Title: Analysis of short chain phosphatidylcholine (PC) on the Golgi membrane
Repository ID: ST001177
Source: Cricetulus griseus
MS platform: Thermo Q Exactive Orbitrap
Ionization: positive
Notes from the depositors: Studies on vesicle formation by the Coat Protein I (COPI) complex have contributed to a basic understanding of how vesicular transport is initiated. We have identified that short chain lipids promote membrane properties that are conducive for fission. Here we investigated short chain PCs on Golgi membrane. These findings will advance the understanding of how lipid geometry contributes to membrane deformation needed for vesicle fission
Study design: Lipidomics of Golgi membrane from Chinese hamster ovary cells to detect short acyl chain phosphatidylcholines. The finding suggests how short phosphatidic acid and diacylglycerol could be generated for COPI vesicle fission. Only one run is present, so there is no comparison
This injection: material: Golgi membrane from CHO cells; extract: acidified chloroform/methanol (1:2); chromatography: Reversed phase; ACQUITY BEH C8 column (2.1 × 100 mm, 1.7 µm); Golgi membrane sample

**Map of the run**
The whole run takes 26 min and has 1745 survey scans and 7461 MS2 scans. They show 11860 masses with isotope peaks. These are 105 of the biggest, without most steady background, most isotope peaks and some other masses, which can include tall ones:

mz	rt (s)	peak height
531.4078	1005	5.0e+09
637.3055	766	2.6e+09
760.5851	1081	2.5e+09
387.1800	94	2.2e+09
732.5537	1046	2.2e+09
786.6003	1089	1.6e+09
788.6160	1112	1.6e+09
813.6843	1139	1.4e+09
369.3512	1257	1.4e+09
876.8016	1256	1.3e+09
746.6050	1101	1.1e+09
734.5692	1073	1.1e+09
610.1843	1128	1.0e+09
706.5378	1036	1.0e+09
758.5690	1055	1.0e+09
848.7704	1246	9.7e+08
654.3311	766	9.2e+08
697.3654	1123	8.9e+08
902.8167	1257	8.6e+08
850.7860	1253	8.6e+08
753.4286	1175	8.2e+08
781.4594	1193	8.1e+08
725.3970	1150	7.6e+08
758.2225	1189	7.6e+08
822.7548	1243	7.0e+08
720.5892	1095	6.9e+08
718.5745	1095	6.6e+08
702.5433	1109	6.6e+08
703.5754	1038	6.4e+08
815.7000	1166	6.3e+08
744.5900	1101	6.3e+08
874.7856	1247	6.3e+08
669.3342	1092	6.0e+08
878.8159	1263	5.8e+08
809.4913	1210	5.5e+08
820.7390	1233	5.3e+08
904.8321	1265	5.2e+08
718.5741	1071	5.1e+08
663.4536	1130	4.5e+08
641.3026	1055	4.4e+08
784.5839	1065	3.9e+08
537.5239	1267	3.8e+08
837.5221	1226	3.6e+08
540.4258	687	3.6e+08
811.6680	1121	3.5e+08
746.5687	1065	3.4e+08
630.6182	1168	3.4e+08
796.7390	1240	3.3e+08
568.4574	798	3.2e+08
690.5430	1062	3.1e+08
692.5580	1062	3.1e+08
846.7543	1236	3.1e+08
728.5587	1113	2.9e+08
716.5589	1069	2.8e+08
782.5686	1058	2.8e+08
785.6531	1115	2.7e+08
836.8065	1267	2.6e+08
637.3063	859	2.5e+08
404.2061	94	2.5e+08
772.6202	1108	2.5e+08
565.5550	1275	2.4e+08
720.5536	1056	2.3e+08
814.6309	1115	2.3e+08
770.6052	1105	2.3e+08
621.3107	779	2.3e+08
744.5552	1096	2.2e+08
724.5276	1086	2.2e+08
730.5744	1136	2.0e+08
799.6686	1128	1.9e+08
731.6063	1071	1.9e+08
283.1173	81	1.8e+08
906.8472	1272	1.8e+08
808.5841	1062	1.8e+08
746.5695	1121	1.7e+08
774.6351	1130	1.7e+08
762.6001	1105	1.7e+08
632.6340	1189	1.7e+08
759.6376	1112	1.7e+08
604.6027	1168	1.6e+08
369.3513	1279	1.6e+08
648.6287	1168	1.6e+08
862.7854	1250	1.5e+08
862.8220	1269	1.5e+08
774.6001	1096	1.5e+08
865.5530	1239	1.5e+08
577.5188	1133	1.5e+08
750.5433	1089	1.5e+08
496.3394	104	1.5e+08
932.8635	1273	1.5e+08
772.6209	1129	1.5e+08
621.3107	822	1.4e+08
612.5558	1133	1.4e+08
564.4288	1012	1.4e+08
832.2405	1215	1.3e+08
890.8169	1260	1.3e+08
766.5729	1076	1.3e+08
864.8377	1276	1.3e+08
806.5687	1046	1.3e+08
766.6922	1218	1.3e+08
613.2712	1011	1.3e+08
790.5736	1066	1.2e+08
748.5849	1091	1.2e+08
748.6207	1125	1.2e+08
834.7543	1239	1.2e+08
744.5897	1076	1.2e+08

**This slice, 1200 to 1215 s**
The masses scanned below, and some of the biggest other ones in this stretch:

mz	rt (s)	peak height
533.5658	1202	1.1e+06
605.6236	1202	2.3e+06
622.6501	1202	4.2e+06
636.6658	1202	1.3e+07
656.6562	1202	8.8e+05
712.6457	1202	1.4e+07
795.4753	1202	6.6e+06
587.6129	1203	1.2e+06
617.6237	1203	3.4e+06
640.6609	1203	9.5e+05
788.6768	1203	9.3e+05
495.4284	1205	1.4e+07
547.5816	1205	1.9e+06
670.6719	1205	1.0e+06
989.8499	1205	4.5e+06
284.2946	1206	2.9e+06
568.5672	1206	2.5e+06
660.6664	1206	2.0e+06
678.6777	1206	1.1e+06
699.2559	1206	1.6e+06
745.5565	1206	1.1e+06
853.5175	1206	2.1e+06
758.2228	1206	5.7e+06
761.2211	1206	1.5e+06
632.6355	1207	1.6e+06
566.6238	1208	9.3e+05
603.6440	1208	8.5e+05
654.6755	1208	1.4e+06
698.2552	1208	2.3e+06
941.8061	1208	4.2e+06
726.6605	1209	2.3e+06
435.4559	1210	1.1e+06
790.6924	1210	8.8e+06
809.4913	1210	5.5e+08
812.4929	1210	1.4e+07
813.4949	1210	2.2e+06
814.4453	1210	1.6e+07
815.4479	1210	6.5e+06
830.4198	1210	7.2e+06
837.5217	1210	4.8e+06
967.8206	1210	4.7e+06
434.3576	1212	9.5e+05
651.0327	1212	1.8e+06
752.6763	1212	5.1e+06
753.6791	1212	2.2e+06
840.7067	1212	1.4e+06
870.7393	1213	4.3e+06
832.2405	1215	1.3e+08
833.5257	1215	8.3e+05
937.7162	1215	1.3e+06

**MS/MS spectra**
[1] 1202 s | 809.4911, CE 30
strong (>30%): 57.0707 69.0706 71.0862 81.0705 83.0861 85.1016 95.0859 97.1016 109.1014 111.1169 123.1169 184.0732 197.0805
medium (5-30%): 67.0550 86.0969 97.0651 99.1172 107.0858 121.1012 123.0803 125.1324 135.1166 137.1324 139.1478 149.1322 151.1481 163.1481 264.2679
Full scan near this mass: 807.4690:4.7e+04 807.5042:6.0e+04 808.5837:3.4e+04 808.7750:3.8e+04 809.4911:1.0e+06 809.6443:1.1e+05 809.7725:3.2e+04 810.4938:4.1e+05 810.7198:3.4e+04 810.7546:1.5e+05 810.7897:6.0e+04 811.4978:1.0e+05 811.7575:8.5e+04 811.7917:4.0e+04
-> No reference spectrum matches. No formula scored well. By mass alone: 109.1014 C8H13+, 97.1016 C7H13+, 95.0859 C7H11+, 71.0862 C5H11+, 69.0706 C5H9+.

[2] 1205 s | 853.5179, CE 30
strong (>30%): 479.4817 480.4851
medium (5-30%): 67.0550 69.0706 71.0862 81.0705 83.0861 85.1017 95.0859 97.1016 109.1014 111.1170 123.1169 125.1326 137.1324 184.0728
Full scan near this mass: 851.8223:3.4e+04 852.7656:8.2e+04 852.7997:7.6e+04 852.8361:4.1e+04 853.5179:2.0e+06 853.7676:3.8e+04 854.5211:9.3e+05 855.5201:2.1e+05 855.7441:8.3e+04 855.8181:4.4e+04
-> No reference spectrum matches. No formula scored well. By mass alone: 109.1014 C8H13+, 97.1016 C7H13+, 95.0859 C7H11+, 81.0705 C6H9+, 71.0862 C5H11+.

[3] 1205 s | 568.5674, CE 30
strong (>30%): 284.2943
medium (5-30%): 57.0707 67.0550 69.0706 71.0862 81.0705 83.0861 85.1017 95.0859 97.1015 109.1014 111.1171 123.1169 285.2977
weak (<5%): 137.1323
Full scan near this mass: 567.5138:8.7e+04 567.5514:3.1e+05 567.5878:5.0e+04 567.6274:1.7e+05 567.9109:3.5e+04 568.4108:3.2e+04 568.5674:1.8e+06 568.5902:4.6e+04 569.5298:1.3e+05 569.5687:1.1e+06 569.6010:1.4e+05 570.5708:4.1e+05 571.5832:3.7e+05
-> Best ion formula, uncertain: C36H74NO3+.

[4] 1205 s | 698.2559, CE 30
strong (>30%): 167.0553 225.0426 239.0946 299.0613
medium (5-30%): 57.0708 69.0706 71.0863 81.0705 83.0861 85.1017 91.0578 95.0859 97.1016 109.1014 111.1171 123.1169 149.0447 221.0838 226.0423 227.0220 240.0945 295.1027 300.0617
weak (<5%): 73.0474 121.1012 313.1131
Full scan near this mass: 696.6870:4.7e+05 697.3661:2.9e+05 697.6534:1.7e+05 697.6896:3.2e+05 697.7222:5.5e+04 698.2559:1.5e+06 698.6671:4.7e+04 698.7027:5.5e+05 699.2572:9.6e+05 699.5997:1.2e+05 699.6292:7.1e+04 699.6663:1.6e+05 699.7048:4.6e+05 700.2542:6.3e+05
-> Likely siloxane background ion.

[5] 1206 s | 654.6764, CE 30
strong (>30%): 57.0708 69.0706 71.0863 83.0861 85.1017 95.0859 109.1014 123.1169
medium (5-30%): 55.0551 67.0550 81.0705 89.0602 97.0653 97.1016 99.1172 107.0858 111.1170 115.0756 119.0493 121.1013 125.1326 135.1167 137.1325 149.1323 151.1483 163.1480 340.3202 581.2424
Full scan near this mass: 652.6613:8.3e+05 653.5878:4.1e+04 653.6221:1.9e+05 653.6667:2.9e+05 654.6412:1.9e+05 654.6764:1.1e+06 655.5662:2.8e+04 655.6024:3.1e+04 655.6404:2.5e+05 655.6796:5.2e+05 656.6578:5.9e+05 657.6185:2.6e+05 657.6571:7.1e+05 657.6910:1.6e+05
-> Best ion formula, uncertain: C42H88NO3+.
Structure candidates for C42H84O3 [M+NH4]+, most likely first: 0.14 tetracosyl 12-hydroxyoctadecanoate, CCCCCCCCCCCCCCCCCCCCCCCCOC(=O)CCCCCCCCCCC(O)CCCCCC; 0.10 12-hydroxyoctadecyl tetracosanoate, CCCCCCCCCCCCCCCCCCCCCCCC(=O)OCCCCCCCCCCCC(O)CCCCCC; 0.10 30-hydroxytriacontyl dodecanoate, CCCCCCCCCCCC(=O)OCCCCCCCCCCCCCCCCCCCCCCCCCCCCCCO; 0.66 not listed

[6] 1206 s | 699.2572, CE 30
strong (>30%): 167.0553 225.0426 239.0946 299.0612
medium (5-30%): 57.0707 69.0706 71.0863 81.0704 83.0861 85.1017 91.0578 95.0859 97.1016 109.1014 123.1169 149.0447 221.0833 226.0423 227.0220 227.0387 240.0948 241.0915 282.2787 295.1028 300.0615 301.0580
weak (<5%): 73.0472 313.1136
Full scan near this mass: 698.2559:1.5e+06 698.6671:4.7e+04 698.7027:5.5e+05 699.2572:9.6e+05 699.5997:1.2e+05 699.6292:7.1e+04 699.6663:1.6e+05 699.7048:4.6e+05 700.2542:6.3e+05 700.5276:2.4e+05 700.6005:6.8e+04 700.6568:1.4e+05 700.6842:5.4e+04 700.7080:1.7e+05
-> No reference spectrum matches. No formula scored well. By mass alone: 109.1014 C8H13+, 97.1016 C7H13+, 85.1017 C6H13+, 71.0863 C5H11+, 69.0706 C5H9+. The spectrum may be mixed.

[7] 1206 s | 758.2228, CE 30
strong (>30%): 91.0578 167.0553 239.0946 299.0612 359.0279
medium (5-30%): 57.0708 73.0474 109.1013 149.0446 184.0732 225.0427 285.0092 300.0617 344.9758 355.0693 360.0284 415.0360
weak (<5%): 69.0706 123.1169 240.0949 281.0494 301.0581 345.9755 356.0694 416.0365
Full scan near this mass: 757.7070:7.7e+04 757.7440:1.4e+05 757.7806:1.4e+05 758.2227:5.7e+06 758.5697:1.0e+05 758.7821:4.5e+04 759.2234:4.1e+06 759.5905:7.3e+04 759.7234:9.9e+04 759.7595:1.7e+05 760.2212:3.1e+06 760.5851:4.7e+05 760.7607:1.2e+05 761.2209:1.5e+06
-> Likely siloxane background ion.

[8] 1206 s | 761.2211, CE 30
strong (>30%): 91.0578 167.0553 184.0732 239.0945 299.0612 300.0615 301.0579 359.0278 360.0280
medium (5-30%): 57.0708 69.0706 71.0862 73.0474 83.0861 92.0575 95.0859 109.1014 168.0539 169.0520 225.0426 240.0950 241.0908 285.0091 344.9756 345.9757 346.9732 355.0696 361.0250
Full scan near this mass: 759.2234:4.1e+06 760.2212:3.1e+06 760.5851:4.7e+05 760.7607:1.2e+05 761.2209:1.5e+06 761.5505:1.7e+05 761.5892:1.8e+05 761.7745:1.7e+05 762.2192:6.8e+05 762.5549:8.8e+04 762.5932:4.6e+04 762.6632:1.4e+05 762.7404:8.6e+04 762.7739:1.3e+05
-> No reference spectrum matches. No formula scored well. By mass alone: 109.1014 C8H13+, 95.0859 C7H11+, 83.0861 C6H11+, 71.0862 C5H11+, 69.0706 C5H9+.

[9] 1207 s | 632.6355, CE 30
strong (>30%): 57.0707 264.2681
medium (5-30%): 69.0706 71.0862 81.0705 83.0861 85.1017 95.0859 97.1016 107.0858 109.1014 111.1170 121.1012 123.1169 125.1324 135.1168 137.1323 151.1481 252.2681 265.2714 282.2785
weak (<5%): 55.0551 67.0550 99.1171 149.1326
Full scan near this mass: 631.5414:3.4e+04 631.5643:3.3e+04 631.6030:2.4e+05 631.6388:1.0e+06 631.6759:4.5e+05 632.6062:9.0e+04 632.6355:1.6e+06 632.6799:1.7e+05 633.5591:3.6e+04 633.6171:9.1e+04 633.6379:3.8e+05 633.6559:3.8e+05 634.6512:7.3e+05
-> Cer 18:1;O2/24:0, C42H83NO3, [M+H-H2O]+; ceramide by its class-specific fragments.

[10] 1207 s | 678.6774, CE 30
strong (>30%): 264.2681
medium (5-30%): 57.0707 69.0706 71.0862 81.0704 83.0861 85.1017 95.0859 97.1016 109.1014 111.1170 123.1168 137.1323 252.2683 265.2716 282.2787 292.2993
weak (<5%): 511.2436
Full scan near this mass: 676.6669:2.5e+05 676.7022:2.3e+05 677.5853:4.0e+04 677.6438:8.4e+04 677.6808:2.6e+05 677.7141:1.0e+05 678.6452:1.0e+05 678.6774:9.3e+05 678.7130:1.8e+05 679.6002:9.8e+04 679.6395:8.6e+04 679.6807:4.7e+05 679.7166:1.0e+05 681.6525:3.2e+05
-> Level 3: Cer 18:1;O2/26:0 | C44H87NO3 | [M+H]+.

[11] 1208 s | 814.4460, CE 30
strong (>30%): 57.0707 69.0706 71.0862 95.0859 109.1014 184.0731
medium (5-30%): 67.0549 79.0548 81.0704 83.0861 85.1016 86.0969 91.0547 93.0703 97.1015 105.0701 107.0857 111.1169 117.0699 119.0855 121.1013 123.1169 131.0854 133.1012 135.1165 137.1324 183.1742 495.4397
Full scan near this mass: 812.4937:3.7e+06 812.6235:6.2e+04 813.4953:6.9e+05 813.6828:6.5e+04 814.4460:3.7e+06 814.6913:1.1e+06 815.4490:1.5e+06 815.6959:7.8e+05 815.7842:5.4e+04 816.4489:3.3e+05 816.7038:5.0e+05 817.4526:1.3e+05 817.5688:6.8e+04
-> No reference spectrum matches. No formula scored well. By mass alone: 109.1014 C8H13+, 95.0859 C7H11+, 81.0704 C6H9+, 71.0862 C5H11+, 69.0706 C5H9+.

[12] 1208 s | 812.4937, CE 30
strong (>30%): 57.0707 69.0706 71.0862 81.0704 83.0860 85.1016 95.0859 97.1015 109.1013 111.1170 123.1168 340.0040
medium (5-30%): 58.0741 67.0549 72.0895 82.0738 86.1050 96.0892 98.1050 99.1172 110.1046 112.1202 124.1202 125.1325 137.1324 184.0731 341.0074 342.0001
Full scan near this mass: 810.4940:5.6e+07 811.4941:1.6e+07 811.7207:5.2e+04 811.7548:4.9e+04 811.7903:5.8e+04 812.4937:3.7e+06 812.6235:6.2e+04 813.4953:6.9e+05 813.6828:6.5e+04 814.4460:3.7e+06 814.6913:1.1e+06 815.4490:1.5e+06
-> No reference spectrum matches. No formula scored well. By mass alone: 109.1013 C8H13+, 97.1015 C7H13+, 95.0859 C7H11+, 81.0704 C6H9+, 71.0862 C5H11+.

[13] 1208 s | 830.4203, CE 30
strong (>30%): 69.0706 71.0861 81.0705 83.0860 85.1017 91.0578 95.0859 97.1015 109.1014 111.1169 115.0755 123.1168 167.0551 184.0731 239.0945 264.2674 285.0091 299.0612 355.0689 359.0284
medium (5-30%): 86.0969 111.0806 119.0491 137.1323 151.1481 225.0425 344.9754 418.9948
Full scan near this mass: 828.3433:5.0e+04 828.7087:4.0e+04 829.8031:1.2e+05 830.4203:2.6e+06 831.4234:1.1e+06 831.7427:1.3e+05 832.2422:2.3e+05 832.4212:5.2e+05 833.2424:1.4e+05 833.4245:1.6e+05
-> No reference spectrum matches. No formula scored well. By mass alone: 109.1014 C8H13+, 95.0859 C7H11+, 83.0860 C6H11+, 71.0861 C5H11+, 69.0706 C5H9+.

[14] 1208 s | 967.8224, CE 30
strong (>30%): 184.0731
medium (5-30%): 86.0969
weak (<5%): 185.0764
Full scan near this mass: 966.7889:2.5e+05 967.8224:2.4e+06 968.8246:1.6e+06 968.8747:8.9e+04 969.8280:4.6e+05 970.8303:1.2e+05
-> Best ion formula, uncertain: C57H112N2O7P+.

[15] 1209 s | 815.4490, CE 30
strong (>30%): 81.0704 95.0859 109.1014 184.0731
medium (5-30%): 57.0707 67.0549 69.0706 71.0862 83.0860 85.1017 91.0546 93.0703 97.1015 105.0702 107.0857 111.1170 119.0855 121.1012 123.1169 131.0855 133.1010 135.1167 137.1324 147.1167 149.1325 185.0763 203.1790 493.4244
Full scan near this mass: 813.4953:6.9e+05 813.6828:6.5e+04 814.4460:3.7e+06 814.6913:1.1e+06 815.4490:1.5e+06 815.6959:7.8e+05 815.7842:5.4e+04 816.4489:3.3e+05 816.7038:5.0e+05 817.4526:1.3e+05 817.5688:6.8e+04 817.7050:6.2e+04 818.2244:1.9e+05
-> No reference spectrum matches. No formula scored well. By mass alone: 109.1014 C8H13+, 95.0859 C7H11+, 83.0860 C6H11+, 81.0704 C6H9+, 71.0862 C5H11+. The spectrum may be mixed.

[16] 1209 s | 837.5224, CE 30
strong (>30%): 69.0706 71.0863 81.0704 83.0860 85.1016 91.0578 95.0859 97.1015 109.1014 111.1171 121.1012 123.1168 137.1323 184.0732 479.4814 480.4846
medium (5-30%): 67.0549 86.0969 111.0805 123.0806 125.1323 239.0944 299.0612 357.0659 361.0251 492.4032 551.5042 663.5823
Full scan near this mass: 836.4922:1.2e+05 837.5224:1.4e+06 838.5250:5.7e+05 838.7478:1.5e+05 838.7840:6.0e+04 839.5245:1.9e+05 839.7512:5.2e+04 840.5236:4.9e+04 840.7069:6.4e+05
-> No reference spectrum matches. No formula scored well. By mass alone: 109.1014 C8H13+, 97.1015 C7H13+, 95.0859 C7H11+, 71.0863 C5H11+, 69.0706 C5H9+.

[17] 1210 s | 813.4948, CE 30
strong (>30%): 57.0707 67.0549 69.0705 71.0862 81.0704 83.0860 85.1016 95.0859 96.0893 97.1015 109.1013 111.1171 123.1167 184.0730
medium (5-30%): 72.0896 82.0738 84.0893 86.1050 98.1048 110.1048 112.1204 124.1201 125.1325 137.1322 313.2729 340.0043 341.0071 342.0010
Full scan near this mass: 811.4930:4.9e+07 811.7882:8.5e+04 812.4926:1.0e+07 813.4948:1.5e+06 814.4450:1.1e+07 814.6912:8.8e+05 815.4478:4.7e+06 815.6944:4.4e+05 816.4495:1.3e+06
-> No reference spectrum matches. No formula scored well. By mass alone: 109.1013 C8H13+, 97.1015 C7H13+, 95.0859 C7H11+, 81.0704 C6H9+, 71.0862 C5H11+.

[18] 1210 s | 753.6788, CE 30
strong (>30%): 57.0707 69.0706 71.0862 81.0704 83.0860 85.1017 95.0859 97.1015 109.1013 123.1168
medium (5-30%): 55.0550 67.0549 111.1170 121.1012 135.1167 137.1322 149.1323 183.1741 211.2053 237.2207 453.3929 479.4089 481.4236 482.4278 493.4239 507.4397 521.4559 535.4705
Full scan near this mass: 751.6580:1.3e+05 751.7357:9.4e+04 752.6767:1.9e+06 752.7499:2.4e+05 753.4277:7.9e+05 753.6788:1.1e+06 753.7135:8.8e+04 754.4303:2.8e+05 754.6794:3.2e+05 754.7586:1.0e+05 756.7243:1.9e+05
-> Best ion formula, uncertain: C46H90NO6+. The spectrum may be mixed.

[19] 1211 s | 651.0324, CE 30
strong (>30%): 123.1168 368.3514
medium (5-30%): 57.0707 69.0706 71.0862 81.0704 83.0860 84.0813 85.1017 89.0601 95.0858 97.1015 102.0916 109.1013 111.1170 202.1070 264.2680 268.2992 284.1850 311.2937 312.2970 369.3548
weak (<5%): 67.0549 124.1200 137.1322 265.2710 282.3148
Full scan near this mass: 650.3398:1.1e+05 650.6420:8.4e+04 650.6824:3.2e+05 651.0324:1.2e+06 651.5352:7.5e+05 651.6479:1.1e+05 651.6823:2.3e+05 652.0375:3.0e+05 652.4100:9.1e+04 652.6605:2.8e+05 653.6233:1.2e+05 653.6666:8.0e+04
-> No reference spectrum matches. No formula scored well. By mass alone: 109.1013 C8H13+, 102.0916 C5H12NO+, 85.1017 C6H13+, 81.0704 C6H9+, 71.0862 C5H11+. The spectrum may be mixed.

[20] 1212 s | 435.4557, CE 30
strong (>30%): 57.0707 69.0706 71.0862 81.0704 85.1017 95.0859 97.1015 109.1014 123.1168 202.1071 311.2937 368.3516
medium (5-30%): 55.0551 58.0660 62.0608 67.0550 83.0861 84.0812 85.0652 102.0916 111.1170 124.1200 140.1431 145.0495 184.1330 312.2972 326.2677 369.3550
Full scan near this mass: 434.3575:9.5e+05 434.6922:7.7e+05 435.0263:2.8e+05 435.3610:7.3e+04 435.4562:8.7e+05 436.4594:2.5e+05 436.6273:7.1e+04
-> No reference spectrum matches. No formula scored well. By mass alone: 109.1014 C8H13+, 97.1015 C7H13+, 95.0859 C7H11+, 81.0704 C6H9+, 71.0862 C5H11+. The spectrum may be mixed.

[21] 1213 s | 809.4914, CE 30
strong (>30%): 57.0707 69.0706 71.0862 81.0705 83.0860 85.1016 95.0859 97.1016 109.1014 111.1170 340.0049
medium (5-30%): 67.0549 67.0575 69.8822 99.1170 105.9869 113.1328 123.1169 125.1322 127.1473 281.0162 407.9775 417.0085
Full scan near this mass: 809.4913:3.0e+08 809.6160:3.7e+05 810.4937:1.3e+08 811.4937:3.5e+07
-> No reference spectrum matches. No formula scored well. By mass alone: 109.1014 C8H13+, 97.1016 C7H13+, 83.0860 C6H11+, 81.0705 C6H9+, 71.0862 C5H11+.

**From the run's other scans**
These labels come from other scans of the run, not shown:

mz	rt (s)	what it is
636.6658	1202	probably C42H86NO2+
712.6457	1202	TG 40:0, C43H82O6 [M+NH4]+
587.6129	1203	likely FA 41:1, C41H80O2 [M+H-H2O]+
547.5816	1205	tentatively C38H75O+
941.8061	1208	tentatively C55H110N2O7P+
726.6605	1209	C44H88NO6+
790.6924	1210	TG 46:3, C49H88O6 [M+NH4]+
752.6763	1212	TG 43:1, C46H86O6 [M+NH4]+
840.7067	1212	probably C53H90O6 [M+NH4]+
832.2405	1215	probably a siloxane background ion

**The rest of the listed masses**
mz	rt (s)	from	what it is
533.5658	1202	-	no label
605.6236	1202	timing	probably [M+H]+ of the molecule that gives 587.6129 (likely FA 41:1)
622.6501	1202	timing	probably [M+NH4]+ of the molecule that gives 587.6129 (likely FA 41:1)
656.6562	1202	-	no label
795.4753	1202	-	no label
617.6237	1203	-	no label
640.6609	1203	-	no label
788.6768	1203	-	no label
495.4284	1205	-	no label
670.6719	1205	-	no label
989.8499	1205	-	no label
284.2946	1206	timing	probably an in-source fragment of the molecule that gives 568.5672 (tentatively C36H74NO3+)
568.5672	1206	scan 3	tentatively C36H74NO3+
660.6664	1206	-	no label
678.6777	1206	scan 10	Cer 18:1;O2/26:0, C44H87NO3 [M+H]+
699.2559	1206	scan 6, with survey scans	probably an isotope peak of 698.2552
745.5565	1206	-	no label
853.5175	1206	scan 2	no label
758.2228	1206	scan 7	probably a siloxane background ion
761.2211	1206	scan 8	no label
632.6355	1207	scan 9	Cer 18:1;O2/24:0, C42H83NO3 [M+H-H2O]+
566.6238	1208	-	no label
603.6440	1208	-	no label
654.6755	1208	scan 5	tentatively C42H88NO3+
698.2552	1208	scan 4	probably a siloxane background ion
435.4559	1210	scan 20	no label
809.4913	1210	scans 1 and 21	no label
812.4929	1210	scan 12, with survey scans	probably an isotope peak of 809.4913
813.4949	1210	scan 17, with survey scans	probably an isotope peak of 809.4913
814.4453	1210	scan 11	no label
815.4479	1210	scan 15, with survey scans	probably an isotope peak of 814.4453
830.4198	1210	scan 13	no label
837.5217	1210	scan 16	no label
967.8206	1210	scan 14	tentatively C57H112N2O7P+
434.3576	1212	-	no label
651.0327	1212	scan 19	no label
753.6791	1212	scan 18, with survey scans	probably an isotope peak of 752.6763
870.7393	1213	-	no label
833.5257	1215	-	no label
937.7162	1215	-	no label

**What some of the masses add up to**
- At 1203 s, 3 masses probably come from one molecule, likely FA 41:1 (C41H80O2): 587.6129 [M+H-H2O]+, 605.6236 [M+H]+ and 622.6501 [M+NH4]+.